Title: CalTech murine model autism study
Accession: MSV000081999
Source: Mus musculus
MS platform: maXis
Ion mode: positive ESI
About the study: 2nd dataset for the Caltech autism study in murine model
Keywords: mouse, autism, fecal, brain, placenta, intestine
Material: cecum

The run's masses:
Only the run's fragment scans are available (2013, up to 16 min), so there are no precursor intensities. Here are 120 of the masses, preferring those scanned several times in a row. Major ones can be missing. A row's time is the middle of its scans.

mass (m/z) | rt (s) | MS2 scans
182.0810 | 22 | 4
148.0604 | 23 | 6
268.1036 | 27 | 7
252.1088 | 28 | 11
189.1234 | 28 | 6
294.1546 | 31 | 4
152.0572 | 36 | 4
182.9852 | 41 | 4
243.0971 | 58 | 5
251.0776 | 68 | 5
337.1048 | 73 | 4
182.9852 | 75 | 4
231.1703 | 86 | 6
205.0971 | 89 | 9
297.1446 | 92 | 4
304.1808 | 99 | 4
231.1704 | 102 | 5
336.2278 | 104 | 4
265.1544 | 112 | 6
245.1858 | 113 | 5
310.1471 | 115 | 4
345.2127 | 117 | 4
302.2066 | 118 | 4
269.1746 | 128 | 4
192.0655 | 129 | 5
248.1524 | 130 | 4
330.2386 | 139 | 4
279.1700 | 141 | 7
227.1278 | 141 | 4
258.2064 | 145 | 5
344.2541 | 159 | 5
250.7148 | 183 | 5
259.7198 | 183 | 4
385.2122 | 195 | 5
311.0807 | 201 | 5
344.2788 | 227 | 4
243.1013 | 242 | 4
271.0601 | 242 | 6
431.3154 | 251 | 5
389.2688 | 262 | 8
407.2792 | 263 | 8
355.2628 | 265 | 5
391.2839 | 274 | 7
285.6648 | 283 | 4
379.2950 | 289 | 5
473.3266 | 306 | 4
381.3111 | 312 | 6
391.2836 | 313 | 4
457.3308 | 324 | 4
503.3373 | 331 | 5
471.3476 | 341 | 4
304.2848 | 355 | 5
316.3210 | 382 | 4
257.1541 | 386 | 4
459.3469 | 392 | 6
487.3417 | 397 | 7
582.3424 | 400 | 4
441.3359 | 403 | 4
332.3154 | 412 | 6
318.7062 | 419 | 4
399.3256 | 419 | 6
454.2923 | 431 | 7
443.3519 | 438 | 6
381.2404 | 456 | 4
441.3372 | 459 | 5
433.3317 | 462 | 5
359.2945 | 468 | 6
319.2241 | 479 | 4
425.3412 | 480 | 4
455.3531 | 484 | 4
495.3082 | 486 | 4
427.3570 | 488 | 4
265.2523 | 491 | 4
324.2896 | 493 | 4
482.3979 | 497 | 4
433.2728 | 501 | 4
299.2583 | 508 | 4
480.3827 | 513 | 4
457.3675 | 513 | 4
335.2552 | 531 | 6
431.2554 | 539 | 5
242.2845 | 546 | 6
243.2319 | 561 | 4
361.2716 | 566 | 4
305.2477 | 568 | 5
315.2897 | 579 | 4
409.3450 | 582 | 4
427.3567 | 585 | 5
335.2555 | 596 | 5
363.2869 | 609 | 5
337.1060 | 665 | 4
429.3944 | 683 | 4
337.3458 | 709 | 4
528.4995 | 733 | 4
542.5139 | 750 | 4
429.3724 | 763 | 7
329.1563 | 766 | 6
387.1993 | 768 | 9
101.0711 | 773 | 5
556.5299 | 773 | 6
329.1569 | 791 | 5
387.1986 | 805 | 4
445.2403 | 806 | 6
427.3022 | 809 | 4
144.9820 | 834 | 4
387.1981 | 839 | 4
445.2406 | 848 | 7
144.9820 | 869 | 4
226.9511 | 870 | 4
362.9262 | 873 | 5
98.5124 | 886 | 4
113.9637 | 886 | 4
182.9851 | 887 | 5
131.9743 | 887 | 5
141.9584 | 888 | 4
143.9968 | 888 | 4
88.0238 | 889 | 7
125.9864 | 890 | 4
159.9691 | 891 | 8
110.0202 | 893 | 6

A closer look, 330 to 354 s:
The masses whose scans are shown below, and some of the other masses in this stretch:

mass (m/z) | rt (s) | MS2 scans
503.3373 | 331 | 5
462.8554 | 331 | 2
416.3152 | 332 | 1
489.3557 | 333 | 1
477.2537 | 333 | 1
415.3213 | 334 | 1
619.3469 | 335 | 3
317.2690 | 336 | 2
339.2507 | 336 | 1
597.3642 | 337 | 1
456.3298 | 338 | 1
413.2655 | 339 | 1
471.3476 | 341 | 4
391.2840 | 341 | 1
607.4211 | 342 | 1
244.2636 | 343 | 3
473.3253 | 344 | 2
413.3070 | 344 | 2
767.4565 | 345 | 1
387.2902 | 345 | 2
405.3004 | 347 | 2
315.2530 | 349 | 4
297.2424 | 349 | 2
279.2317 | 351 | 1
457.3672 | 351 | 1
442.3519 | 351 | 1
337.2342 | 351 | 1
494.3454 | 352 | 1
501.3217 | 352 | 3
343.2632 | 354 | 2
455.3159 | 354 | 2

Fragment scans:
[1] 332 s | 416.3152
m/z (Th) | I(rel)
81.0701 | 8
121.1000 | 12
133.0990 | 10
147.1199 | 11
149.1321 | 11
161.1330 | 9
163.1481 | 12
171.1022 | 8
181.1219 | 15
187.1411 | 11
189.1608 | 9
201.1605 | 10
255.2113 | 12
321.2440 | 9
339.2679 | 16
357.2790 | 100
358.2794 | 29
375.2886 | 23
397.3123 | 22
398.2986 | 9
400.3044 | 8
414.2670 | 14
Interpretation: Ion formula C26H42NO3+; adduct and structure open.
Peaks: 81.0701: C6H9+ | 121.1000: C9H13+ | 149.1321: C11H17+ | 161.1330: C12H17+ | 163.1481: C12H19+ | 171.1022: C9H15O3+ | 181.1219: C11H17O2+ | 255.2113: C19H27+ loss of C7H15NO3 | 339.2679: C24H35O+ loss of C2H7NO2 | 357.2790: C24H37O2+ loss of C2H5NO | 375.2886: C24H39O3+ loss of C2H3N

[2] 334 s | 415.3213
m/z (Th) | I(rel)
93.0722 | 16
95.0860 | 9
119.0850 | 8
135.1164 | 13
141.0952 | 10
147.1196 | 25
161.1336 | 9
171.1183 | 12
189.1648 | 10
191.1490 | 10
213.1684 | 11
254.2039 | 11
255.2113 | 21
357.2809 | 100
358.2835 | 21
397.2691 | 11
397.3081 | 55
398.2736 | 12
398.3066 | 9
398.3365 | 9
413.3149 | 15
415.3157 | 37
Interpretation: Ion formula C27H43O3+; adduct and structure open. Likely class: Steroids and steroid derivatives.
Peaks: 95.0860: C7H11+ | 119.0850: C9H11+ | 135.1164: C10H15+ | 189.1648: C14H21+ | 255.2113: C19H27+ loss of C8H16O3 | 357.2809: C24H37O2+ loss of C3H6O | 397.3081: C27H41O2+ loss of H2O | 415.3157: C27H43O3+ precursor

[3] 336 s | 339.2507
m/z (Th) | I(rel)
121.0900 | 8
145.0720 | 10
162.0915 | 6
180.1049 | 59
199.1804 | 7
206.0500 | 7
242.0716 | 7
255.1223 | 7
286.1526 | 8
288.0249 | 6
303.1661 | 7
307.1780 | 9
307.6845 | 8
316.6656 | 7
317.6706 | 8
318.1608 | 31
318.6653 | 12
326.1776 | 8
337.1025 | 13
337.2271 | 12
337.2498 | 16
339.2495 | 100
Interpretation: Ion formula C18H36NaO4+; adduct and structure open. Another ion of the same compound would help confirm this. Some main peaks are unassigned, so the spectrum may be mixed.

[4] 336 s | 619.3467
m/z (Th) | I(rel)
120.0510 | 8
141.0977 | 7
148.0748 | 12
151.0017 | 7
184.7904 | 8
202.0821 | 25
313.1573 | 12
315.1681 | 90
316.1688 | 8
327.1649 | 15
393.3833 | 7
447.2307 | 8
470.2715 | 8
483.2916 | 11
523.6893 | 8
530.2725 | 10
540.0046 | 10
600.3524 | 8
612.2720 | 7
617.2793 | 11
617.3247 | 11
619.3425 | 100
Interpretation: [M+Na]+ of C33H48N4O6; best candidate, uncertain: Stercobilinogen, CCC1C(=O)NC(Cc2[nH]c(Cc3[nH]c(CC4NC(=O)C(C)C4CC)c(C)c3CCC(=O)O)c(CCC(=O)O)c2C)C1C. Likely class: Tetrapyrroles and derivatives. This scan alone may not settle the call.
Ranked candidates for C33H48N4O6 [M+Na]+: 63% Stercobilinogen, CCC1C(=O)NC(Cc2[nH]c(Cc3[nH]c(CC4NC(=O)C(C)C4CC)c(C)c3CCC(=O)O)c(CCC(=O)O)c2C)C1C | 37% not listed
Peaks: 148.0748: C9H10NO+ | 470.2715: C31H36NO3+ | 619.3425: C33H48N4NaO6+ precursor

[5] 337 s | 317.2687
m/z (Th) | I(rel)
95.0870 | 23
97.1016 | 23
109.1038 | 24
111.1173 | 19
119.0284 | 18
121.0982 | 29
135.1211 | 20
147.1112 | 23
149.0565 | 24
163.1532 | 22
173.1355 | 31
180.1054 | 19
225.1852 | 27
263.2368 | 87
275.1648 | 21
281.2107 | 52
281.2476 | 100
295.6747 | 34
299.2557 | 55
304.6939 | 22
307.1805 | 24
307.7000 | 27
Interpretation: Ion formula C18H37O4+; adduct and structure open. Some main peaks are unassigned, so the spectrum may be mixed.

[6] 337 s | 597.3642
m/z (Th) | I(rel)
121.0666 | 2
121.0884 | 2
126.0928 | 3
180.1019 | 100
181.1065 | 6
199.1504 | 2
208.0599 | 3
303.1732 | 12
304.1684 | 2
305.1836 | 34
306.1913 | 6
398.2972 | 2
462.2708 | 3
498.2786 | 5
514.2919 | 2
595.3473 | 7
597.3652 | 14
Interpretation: Appears at about the same time as scan 4, and the two masses fit one molecule, C33H48N4O6, as [M+Na]+ there and [M+H]+ here. [M+H]+ of C33H48N4O6; best candidate, uncertain: Stercobilinogen, CCC1C(=O)NC(Cc2[nH]c(Cc3[nH]c(CC4NC(=O)C(C)C4CC)c(C)c3CCC(=O)O)c(CCC(=O)O)c2C)C1C.
Ranked candidates for C33H48N4O6 [M+H]+: 69% Stercobilinogen, CCC1C(=O)NC(Cc2[nH]c(Cc3[nH]c(CC4NC(=O)C(C)C4CC)c(C)c3CCC(=O)O)c(CCC(=O)O)c2C)C1C | 31% not listed
Peaks: 180.1019: C10H14NO2+ | 303.1732: C22H23O+ | 306.1913: C14H28NO6+ | 597.3652: C33H49N4O6+ precursor

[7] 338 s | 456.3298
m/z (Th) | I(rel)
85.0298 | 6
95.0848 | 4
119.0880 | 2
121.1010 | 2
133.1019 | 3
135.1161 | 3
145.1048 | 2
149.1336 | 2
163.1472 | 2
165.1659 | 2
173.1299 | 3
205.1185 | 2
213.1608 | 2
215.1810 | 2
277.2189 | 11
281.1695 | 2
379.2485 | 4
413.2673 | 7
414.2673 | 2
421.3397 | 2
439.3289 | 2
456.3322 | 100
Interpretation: Low-mass fragments fit 133.1019 C10H13+, 121.1010 C9H13+.

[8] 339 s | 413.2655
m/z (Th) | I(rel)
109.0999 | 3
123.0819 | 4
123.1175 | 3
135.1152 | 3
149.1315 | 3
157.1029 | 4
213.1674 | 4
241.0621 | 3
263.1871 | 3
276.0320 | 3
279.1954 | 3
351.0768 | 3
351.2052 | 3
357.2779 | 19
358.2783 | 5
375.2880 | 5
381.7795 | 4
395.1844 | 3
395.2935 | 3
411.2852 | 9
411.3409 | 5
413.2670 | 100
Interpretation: Ion formula C24H38NaO4+; adduct and structure open. Another ion of the same compound would help confirm this.

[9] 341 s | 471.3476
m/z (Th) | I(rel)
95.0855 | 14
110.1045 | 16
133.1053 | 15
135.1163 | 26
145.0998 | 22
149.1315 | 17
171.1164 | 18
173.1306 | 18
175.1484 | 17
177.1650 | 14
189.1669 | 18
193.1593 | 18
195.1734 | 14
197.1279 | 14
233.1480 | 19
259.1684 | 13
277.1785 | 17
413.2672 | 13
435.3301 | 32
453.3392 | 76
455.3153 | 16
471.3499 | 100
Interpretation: Ion formula C30H47O4+; adduct and structure open.
Peaks: 95.0855: C7H11+ | 135.1163: C10H15+ | 145.0998: C11H13+ | 149.1315: C11H17+ | 171.1164: C13H15+ | 175.1484: C13H19+ | 193.1593: C13H21O+ | 195.1734: C13H23O+ | 259.1684: C17H23O2+ | 277.1785: C17H25O3+ loss of C13H22O | 413.2672: C26H37O4+ loss of C4H10 | 453.3392: C30H45O3+ loss of H2O | 455.3153: C29H43O4+ loss of CH4 | 471.3499: C30H47O4+ precursor

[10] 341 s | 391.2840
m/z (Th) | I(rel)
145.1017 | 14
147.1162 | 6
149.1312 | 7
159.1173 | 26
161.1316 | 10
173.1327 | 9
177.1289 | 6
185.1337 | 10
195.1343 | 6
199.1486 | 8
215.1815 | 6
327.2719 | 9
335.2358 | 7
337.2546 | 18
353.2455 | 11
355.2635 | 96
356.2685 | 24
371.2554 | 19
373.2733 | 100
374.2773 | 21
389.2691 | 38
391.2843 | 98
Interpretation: Ion formula C24H39O4+; adduct and structure open. Likely class: Steroids and steroid derivatives.
Peaks: 145.1017: C11H13+ | 147.1162: C11H15+ | 149.1312: C11H17+ | 159.1173: C12H15+ | 161.1316: C12H17+ | 173.1327: C13H17+ | 199.1486: C15H19+ loss of C9H20O4 | 337.2546: C24H33O+ loss of 3 H2O | 355.2635: C24H35O2+ loss of 2 H2O | 373.2733: C24H37O3+ loss of H2O | 391.2843: C24H39O4+ precursor

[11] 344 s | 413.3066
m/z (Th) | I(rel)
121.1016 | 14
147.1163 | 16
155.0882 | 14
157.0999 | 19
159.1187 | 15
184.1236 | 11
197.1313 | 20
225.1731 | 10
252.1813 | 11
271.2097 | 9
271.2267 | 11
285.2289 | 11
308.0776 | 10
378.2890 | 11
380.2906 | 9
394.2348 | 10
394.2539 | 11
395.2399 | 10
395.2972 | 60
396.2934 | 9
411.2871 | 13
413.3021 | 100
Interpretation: C27H41O3+; most likely C27H40O3 as [M+H]+. No structure assigned.

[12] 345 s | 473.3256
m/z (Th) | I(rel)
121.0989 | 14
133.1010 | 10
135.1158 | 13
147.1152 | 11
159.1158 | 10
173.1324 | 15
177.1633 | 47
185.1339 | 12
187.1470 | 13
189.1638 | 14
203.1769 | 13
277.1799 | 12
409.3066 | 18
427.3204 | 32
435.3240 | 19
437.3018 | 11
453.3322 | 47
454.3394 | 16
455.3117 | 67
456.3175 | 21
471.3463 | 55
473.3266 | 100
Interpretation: Ion formula C29H45O5+; adduct and structure open.
Peaks: 133.1010: C10H13+ | 135.1158: C10H15+ | 147.1152: C11H15+ | 159.1158: C12H15+ | 173.1324: C13H17+ | 177.1633: C13H21+ | 187.1470: C14H19+ | 189.1638: C14H21+ | 277.1799: C17H25O3+ loss of C12H20O2 | 409.3066: C28H41O2+ loss of CH2O2 + H2O | 427.3204: C28H43O3+ loss of CH2O2 | 437.3018: C29H41O3+ loss of 2 H2O | 455.3117: C29H43O4+ loss of H2O | 473.3266: C29H45O5+ precursor

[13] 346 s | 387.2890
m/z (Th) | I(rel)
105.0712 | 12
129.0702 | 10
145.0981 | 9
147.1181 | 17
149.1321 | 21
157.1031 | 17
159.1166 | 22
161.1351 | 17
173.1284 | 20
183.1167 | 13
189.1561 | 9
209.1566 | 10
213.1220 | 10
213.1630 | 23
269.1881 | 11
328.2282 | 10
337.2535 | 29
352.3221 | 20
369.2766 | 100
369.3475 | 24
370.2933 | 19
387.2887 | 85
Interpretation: Ion formula C25H39O3+; adduct and structure open.
Peaks: 129.0702: C10H9+ | 149.1321: C11H17+ | 159.1166: C12H15+ | 183.1167: C14H15+ | 213.1630: C16H21+ loss of C9H18O3 | 269.1881: C19H25O+ loss of C6H14O2 | 337.2535: C24H33O+ | 369.2766: C25H37O2+ loss of H2O | 387.2887: C25H39O3+ precursor

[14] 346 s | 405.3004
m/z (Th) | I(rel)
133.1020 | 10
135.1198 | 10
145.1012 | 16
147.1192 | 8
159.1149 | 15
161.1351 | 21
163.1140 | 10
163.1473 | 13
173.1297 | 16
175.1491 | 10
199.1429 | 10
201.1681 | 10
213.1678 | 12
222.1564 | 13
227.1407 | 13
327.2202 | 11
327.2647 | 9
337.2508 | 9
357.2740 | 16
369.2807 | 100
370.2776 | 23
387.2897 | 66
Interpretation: Ion formula C25H41O4+; adduct and structure open. Likely class: Steroids and steroid derivatives.
Peaks: 133.1020: C10H13+ | 145.1012: C11H13+ | 163.1473: C12H19+ | 175.1491: C13H19+ | 337.2508: C24H33O+ | 369.2807: C25H37O2+ loss of 2 H2O | 387.2897: C25H39O3+ loss of H2O

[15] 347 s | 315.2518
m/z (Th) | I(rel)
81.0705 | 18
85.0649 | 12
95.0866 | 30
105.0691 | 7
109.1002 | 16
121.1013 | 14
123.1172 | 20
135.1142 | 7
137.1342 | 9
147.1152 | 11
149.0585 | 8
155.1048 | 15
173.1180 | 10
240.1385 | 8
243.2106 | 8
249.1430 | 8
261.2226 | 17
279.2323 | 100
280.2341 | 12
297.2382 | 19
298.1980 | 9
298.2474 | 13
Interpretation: Ion formula C18H35O4+; adduct and structure open.
Peaks: 81.0705: C6H9+ | 85.0649: C5H9O+ | 95.0866: C7H11+ | 105.0691: C8H9+ | 109.1002: C8H13+ | 121.1013: C9H13+ | 123.1172: C9H15+ loss of C9H20O4 | 147.1152: C11H15+ | 173.1180: C9H17O3+ loss of C9H18O | 243.2106: C18H27+ | 261.2226: C18H29O+ loss of 3 H2O | 279.2323: C18H31O2+ loss of 2 H2O

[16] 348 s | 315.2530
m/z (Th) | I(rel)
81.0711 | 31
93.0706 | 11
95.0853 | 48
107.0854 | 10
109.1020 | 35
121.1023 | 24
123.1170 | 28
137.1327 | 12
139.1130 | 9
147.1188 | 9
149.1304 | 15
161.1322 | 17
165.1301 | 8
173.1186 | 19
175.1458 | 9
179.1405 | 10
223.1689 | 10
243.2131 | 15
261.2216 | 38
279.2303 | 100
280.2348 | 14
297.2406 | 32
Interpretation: Ion formula C18H35O4+; adduct and structure open.
Peaks: 93.0706: C7H9+ | 95.0853: C7H11+ | 107.0854: C8H11+ | 109.1020: C8H13+ | 123.1170: C9H15+ loss of C9H20O4 | 137.1327: C10H17+ loss of C8H18O4 | 161.1322: C12H17+ | 261.2216: C18H29O+ loss of 3 H2O | 279.2303: C18H31O2+ loss of 2 H2O | 297.2406: C18H33O3+ loss of H2O

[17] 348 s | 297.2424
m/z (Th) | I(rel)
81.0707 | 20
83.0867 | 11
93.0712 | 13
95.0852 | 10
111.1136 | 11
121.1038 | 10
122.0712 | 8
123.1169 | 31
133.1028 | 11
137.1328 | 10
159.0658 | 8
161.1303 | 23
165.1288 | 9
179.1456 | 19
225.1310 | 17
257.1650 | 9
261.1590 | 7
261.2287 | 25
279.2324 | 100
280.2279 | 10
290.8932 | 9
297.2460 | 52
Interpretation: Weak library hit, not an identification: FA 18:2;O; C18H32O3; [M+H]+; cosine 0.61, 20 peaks. Tentative formulas, best first: C18H33O3+ 0.86. The first would be C18H32O3 as [M+H]+. Assuming C18H33O3+: assigned ions: 279.2324 C18H31O2+, 137.1328 C10H17+, 123.1169 C9H15+, 95.0852 C7H11+, 81.0707 C6H9+. Neutral losses: H2O to 279.2324.

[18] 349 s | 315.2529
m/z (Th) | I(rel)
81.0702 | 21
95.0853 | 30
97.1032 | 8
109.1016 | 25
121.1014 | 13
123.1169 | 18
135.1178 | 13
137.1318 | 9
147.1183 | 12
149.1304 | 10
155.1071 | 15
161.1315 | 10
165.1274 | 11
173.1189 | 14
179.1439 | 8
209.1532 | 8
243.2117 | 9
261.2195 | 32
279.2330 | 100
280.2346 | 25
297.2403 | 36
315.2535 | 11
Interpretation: Ion formula C18H35O4+; adduct and structure open.
Peaks: 81.0702: C6H9+ | 95.0853: C7H11+ | 109.1016: C8H13+ | 121.1014: C9H13+ | 123.1169: C9H15+ loss of C9H20O4 | 135.1178: C10H15+ | 137.1318: C10H17+ loss of C8H18O4 | 155.1071: C9H15O2+ loss of C9H20O2 | 161.1315: C12H17+ | 165.1274: C11H17O+ | 243.2117: C18H27+ | 261.2195: C18H29O+ loss of 3 H2O | 279.2330: C18H31O2+ loss of 2 H2O | 297.2403: C18H33O3+ loss of H2O | 315.2535: C18H35O4+ precursor

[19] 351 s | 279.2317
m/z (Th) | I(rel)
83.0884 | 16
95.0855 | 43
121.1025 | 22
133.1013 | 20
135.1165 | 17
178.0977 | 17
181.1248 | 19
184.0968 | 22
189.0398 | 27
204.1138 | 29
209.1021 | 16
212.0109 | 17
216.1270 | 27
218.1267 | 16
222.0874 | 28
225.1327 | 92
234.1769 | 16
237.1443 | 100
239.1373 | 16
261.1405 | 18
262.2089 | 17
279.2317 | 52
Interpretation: Ion formula C18H31O2+; adduct and structure open. This scan alone may not settle the call. Some main peaks are unassigned, so the spectrum may be mixed.

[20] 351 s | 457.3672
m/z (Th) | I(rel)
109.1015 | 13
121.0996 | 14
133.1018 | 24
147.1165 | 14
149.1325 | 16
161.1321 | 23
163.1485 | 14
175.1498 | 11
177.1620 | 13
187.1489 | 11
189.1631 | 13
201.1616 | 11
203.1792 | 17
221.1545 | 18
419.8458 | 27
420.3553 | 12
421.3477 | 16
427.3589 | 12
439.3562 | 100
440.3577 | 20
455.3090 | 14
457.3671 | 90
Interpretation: Ion formula C30H49O3+; adduct and structure open.
Peaks: 109.1015: C8H13+ | 133.1018: C10H13+ | 147.1165: C11H15+ | 149.1325: C11H17+ | 161.1321: C12H17+ | 163.1485: C12H19+ | 177.1620: C13H21+ | 187.1489: C14H19+ | 189.1631: C14H21+ | 203.1792: C15H23+ | 221.1545: C14H21O2+ | 421.3477: C30H45O+ loss of 2 H2O | 427.3589: C29H47O2+ loss of CH2O | 439.3562: C30H47O2+ loss of H2O | 457.3671: C30H49O3+ precursor

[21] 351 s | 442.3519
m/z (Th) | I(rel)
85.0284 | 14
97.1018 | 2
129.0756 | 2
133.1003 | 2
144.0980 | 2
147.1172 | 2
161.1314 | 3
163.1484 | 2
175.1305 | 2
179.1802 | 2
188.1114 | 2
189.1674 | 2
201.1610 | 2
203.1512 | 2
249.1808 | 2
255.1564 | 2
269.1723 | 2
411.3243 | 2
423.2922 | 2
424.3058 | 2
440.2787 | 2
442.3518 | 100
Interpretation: Best ion formula, uncertain: C25H48NO5+. Likely class: Fatty Acyls.
Peaks: 85.0284: C4H5O2+ | 97.1018: C7H13+ | 133.1003: C10H13+ | 147.1172: C11H15+ | 161.1314: C12H17+ | 163.1484: C12H19+ | 179.1802: C13H23+ | 255.1564: C14H23O4+ loss of C11H25NO | 269.1723: C15H25O4+ loss of C10H23NO | 442.3518: C25H48NO5+ precursor

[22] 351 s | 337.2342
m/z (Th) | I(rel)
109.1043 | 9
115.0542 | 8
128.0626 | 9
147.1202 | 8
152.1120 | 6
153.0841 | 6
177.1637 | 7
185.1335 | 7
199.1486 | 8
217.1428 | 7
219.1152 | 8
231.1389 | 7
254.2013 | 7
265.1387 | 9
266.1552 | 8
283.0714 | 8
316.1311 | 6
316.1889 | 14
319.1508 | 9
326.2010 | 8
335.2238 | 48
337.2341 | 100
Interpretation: Ion formula C18H34NaO4+; adduct and structure open. Another ion of the same compound would help confirm this.

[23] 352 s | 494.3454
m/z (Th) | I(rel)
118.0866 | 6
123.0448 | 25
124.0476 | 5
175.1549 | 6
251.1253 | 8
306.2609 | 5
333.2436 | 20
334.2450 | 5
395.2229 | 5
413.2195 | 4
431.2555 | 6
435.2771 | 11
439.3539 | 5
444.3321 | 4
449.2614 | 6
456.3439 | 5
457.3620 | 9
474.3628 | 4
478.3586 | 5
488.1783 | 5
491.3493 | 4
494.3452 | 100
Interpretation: Best ion formula, uncertain: C28H48NO6+. This scan alone may not settle the call.

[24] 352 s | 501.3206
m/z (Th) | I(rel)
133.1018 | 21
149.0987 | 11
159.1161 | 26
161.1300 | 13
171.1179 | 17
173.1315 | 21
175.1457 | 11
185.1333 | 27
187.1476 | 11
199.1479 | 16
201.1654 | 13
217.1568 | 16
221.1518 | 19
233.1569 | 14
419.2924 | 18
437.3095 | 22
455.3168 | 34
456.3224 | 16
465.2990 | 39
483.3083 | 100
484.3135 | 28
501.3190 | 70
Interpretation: Ion formula C30H45O6+; adduct and structure open.
Peaks: 133.1018: C10H13+ | 159.1161: C12H15+ | 171.1179: C13H15+ | 173.1315: C13H17+ | 185.1333: C14H17+ | 187.1476: C14H19+ | 199.1479: C15H19+ | 217.1568: C15H21O+ | 221.1518: C14H21O2+ | 419.2924: C29H39O2+ | 455.3168: C29H43O4+ loss of CH2O2 | 465.2990: C30H41O4+ loss of 2 H2O | 483.3083: C30H43O5+ loss of H2O | 501.3190: C30H45O6+ precursor

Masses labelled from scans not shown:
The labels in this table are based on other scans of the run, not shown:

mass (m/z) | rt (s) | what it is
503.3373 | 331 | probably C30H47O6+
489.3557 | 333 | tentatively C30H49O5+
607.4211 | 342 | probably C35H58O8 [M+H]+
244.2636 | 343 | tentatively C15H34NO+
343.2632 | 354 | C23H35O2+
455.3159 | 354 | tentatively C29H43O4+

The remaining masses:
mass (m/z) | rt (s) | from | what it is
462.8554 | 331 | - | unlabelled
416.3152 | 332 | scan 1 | C26H42NO3+
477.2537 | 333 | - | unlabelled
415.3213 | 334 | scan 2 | C27H43O3+
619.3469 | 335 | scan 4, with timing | probably [M+Na]+ of the molecule that gives 597.3642 (tentatively Stercobilinogen)
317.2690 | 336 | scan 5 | probably C18H37O4+ (the spectrum may be mixed)
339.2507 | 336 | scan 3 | probably C18H36NaO4+ (the spectrum may be mixed)
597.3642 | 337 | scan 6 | tentatively Stercobilinogen, C33H48N4O6 [M+H]+
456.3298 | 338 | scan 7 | unlabelled
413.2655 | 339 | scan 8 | probably C24H38NaO4+
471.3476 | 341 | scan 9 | C30H47O4+
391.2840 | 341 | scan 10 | C24H39O4+
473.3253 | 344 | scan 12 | C29H45O5+
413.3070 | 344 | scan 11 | probably C27H40O3 [M+H]+
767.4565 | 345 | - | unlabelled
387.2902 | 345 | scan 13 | C25H39O3+
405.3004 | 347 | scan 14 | C25H41O4+
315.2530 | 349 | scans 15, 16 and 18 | C18H35O4+
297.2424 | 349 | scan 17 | unlabelled
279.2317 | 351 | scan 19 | probably C18H31O2+ (the spectrum may be mixed)
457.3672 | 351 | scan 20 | C30H49O3+
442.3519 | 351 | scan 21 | tentatively C25H48NO5+
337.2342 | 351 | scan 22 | probably C18H34NaO4+
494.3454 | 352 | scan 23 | tentatively C28H48NO6+
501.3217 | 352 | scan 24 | C30H45O6+

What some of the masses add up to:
- At 337 s, 2 masses probably come from one molecule, tentatively Stercobilinogen (C33H48N4O6): 597.3642 [M+H]+ and 619.3469 [M+Na]+.